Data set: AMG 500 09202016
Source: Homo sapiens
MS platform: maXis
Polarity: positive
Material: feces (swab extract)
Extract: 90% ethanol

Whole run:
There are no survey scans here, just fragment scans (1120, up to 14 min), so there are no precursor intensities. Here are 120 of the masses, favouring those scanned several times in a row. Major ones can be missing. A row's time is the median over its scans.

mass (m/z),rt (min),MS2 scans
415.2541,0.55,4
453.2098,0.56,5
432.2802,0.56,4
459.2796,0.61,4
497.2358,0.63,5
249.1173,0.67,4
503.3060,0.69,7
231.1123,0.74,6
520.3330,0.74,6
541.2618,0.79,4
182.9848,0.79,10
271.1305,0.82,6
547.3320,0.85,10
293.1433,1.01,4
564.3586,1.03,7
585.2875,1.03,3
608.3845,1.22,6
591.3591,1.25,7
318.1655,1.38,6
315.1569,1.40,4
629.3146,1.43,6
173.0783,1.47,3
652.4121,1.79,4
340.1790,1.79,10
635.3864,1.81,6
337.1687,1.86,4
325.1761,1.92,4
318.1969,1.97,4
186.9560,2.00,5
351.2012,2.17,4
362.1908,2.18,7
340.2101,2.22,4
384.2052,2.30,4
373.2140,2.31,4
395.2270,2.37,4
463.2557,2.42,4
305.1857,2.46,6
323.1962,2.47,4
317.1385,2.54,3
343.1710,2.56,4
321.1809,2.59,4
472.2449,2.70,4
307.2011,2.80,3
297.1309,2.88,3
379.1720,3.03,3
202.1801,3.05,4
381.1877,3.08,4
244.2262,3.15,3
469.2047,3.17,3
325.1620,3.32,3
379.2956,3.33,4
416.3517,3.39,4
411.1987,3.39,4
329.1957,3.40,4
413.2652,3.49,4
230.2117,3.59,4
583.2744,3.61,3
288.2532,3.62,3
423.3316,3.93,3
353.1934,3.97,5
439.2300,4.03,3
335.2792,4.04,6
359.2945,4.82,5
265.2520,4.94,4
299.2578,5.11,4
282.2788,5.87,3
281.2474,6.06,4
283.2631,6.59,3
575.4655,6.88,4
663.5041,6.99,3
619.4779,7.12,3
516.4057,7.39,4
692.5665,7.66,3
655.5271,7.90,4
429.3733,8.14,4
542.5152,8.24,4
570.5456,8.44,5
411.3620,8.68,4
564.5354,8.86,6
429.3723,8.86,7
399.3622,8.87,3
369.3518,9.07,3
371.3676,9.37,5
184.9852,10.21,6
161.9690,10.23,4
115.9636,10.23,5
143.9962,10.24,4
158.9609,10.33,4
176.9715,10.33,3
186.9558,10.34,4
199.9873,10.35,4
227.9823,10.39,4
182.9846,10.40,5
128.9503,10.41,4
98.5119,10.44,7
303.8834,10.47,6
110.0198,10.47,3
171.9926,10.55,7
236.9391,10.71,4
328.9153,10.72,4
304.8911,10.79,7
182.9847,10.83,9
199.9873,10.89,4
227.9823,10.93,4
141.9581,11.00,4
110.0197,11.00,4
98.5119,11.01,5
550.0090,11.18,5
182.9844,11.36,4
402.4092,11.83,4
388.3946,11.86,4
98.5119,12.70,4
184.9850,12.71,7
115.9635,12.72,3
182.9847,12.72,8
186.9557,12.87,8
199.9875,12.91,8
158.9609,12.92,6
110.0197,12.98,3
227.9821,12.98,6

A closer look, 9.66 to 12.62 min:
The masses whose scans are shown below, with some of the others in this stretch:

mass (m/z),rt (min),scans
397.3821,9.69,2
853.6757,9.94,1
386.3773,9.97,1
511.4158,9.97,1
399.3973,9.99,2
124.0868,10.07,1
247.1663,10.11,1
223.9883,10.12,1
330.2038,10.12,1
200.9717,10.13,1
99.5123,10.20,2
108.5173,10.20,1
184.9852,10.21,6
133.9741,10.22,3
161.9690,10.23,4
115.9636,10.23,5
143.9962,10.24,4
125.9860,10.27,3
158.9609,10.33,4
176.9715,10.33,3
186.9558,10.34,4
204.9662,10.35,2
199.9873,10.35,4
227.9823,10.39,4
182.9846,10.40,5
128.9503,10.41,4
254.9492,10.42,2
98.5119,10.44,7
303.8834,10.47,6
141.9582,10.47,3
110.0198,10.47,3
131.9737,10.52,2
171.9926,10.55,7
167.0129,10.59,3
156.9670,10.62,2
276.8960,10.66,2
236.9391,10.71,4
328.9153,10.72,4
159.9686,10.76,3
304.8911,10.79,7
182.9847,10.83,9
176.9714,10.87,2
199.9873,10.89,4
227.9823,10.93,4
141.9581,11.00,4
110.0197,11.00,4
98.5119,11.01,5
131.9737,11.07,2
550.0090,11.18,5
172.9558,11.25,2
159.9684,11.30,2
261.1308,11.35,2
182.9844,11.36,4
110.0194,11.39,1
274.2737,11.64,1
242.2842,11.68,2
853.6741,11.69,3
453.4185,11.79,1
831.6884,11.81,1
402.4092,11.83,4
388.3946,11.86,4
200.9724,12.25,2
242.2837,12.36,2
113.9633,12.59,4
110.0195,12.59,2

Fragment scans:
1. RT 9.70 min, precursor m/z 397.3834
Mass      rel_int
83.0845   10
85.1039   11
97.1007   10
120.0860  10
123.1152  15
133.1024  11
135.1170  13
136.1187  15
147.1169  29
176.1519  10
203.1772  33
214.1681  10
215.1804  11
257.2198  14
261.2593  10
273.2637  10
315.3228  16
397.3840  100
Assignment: Best ion formula, uncertain: C29H49+.

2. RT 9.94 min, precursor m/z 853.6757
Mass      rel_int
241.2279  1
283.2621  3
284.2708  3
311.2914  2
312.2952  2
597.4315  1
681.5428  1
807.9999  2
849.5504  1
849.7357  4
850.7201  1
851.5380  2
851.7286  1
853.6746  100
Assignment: Best ion formula, uncertain: C48H94NaO10+. This ion alone may not settle the call.

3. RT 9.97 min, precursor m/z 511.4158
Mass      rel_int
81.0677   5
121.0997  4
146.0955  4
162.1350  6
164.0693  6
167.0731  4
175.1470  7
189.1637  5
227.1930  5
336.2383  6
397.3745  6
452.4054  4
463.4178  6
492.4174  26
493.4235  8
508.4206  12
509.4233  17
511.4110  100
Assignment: Low-mass fragments fit 146.0955 C10H12N+. Formula: undetermined. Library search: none.

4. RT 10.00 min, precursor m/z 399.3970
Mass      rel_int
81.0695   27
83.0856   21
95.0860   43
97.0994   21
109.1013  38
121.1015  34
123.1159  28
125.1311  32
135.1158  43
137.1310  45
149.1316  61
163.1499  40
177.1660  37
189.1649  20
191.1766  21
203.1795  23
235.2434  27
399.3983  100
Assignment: Composition C29H51+; not identified further.

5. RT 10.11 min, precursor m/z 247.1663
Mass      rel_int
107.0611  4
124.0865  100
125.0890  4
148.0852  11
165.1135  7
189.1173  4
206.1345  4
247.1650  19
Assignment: Composition C12H19N6+; not identified further. A better scan would help confirm this.
Peak formulas, by exact mass: 124.0865 C6H10N3+ | 165.1135 C8H13N4+ (C4H6N2 lost) | 247.1650 precursor

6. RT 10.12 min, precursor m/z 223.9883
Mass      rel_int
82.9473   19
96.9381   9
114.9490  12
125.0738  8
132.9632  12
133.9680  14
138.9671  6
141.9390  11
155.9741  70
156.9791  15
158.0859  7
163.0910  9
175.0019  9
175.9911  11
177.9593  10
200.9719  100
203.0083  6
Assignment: Likely inorganic or metal-containing ion.

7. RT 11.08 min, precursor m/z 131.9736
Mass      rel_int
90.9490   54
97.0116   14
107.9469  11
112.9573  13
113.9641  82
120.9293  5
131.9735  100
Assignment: Likely inorganic or metal-containing ion.

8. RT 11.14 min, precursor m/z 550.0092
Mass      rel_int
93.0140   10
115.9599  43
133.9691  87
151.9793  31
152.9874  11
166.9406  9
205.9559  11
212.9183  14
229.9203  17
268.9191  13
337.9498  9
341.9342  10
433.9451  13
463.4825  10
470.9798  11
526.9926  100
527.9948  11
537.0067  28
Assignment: Likely inorganic or metal-containing ion.

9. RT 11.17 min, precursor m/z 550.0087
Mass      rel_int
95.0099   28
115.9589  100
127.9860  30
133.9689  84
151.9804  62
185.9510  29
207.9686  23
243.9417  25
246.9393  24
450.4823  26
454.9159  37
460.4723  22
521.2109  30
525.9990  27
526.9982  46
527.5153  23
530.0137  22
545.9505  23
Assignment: Likely inorganic or metal-containing ion. A better scan would help confirm this.

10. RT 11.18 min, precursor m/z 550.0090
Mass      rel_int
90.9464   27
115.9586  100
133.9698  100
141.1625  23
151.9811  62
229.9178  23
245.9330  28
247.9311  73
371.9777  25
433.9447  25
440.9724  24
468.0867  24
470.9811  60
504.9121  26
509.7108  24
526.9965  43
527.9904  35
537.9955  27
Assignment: Likely inorganic or metal-containing ion. A better scan would help confirm this.

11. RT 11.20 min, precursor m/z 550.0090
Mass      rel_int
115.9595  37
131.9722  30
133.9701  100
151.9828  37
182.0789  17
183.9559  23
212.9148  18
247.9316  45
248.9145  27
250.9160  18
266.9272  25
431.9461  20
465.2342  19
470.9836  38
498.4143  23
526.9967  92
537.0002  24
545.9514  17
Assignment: Likely inorganic or metal-containing ion.

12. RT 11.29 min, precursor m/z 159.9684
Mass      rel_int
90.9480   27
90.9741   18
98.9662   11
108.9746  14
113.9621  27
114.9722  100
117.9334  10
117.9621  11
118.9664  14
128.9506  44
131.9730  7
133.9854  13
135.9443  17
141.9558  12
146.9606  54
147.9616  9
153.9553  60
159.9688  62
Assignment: Likely inorganic or metal-containing ion.

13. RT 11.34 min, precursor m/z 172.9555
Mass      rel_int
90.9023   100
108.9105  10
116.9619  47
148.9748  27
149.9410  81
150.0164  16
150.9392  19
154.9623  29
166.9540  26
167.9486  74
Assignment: Likely inorganic or metal-containing ion.

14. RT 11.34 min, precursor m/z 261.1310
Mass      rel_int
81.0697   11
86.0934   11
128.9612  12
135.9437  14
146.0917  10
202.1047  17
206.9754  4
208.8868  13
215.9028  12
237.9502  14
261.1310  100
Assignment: Low-mass fragments fit 146.0917 C5H12N3O2+, 81.0697 C6H9+. Formula: undetermined. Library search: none.

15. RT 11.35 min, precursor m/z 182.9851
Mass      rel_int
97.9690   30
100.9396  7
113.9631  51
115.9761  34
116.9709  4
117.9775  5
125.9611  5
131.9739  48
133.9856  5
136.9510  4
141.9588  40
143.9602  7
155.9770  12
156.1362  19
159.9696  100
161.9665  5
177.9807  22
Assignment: Likely inorganic or metal-containing ion.

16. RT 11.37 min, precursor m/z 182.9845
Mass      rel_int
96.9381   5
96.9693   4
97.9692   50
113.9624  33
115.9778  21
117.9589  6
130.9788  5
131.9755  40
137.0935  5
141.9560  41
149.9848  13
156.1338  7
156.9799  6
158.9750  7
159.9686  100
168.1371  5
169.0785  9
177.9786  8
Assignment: Likely inorganic or metal-containing ion.

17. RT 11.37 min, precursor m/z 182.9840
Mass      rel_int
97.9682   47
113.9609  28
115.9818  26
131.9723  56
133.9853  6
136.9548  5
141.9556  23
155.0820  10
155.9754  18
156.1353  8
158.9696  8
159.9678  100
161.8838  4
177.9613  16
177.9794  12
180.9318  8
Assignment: Likely inorganic or metal-containing ion.

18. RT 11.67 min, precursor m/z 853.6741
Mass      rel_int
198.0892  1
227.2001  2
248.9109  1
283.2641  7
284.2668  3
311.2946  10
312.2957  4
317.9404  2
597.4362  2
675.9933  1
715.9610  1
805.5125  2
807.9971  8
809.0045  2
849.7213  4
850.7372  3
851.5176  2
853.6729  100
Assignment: Best ion formula, uncertain: C48H94NaO10+. This ion alone may not settle the call.

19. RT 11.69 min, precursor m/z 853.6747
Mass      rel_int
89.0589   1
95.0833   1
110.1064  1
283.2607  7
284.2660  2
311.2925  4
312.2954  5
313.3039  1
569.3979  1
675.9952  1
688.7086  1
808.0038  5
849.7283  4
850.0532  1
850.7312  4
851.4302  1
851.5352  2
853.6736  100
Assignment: Best ion formula, uncertain: C48H94NaO10+. This ion alone may not settle the call.

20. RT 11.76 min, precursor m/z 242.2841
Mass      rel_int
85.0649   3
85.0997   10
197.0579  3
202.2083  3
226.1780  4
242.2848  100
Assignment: Composition C16H36N+; not identified further.

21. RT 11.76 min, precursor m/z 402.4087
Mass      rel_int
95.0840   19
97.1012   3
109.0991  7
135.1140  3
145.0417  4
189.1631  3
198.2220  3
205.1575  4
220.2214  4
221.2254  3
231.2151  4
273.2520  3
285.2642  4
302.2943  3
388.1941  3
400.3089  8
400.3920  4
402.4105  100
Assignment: Best ion formula, uncertain: C28H52N+.

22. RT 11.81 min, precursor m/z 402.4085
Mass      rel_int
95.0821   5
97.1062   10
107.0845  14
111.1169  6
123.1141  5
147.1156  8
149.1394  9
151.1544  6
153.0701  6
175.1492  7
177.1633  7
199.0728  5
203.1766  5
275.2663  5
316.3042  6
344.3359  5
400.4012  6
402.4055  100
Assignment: Low-mass fragments fit 149.1394 C5H17N4O+, 147.1156 C11H15+, 111.1169 C8H15+, 107.0845 C8H11+. Formula: undetermined. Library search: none.

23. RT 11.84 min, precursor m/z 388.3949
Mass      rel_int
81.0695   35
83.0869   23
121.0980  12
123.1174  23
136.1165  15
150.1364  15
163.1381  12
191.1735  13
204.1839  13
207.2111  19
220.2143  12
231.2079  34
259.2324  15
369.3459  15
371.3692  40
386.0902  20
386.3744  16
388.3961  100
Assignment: Mass differences fit NH3 to 371.3692. Low-mass fragments fit 81.0695 C6H9+. Formula: undetermined. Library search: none.

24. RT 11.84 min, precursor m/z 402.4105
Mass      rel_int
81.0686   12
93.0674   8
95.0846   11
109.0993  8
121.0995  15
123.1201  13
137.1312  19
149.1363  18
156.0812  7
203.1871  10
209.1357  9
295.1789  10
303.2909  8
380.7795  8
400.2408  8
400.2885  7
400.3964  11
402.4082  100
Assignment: Best ion formula, uncertain: C28H52N+. A better scan would help confirm this.

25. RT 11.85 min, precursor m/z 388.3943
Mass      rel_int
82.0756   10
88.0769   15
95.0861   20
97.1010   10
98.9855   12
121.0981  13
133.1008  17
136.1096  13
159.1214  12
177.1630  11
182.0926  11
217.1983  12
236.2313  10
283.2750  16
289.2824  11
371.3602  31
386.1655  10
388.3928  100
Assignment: Best ion formula, uncertain: C27H50N+. A better scan would help confirm this. Some main peaks are unassigned, so the spectrum may be mixed.

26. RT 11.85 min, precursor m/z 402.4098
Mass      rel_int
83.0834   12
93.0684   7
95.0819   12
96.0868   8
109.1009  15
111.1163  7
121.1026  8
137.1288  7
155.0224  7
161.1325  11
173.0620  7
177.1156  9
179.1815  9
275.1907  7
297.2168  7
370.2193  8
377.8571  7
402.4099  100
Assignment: Best ion formula, uncertain: C28H52N+.

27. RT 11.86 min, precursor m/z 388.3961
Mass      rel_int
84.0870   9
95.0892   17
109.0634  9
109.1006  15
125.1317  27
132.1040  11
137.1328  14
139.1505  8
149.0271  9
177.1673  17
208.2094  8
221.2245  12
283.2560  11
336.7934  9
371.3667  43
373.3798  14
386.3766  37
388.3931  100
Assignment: Low-mass fragments fit 137.1328 C10H17+, 125.1317 C9H17+, 109.1006 C8H13+. Formula: undetermined. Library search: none.

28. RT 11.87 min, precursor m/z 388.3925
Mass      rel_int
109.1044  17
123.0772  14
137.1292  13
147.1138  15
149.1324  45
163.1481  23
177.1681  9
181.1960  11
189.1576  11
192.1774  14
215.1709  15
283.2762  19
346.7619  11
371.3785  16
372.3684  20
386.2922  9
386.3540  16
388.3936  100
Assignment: Best ion formula, uncertain: C27H50N+.

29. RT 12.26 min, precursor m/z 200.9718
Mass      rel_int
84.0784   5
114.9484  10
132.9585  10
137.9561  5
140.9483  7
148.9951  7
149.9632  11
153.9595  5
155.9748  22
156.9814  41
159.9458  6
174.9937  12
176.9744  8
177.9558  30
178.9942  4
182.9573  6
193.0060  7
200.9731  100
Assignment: Likely inorganic or metal-containing ion.

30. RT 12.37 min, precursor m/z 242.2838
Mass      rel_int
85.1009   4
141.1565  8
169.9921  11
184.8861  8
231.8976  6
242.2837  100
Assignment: Composition C16H36N+; not identified further.

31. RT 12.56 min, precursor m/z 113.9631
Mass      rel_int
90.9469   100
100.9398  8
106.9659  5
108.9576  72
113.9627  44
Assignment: Reads as iron adduct ion (FeC2H4NO+).

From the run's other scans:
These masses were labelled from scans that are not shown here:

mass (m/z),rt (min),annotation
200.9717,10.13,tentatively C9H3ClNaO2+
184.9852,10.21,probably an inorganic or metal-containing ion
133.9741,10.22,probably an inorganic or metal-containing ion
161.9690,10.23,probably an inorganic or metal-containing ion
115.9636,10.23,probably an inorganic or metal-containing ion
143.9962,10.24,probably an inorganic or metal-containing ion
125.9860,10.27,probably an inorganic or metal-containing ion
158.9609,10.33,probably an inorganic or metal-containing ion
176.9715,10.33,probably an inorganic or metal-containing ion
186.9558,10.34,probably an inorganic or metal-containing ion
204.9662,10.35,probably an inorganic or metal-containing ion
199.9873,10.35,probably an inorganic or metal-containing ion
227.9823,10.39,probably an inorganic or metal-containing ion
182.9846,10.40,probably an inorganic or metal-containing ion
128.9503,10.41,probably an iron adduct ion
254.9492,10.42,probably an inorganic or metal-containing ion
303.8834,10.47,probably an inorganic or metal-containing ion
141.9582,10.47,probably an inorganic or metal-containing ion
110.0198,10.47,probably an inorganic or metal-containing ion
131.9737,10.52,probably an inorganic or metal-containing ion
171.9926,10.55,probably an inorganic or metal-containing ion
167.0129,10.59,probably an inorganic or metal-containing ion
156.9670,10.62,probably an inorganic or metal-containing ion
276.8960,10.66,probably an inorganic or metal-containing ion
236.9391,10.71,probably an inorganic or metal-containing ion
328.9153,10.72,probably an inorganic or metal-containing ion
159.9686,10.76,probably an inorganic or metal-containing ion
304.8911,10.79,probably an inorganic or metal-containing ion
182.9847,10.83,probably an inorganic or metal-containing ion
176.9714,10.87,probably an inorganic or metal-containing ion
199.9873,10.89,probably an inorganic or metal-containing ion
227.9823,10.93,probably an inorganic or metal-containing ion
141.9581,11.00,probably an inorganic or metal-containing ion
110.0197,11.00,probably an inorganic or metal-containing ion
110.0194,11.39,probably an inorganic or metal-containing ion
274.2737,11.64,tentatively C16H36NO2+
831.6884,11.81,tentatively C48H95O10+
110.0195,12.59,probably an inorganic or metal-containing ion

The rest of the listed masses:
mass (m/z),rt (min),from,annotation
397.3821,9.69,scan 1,tentatively C29H49+
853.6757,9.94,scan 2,tentatively C48H94NaO10+
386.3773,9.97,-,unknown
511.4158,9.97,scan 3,unknown
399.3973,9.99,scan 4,probably C29H51+
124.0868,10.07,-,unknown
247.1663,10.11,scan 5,probably C12H19N6+
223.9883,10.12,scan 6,probably an inorganic or metal-containing ion
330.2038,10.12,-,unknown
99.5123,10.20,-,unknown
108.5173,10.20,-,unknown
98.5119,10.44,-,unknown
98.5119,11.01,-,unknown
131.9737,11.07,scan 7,probably an inorganic or metal-containing ion
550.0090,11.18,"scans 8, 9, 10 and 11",probably an inorganic or metal-containing ion
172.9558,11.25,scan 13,probably an inorganic or metal-containing ion
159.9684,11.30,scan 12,probably an inorganic or metal-containing ion
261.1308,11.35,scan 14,unknown
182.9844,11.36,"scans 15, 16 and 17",probably an inorganic or metal-containing ion
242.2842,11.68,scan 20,probably C16H36N+
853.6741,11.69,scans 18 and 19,tentatively C48H94NaO10+
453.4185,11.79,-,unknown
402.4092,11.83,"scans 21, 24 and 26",tentatively C28H52N+
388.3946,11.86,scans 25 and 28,tentatively C27H50N+ (the spectrum may be mixed)
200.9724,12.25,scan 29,probably an inorganic or metal-containing ion
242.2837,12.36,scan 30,probably C16H36N+
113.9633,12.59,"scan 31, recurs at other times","probably an iron adduct ion (perhaps background, or a peak's tail)"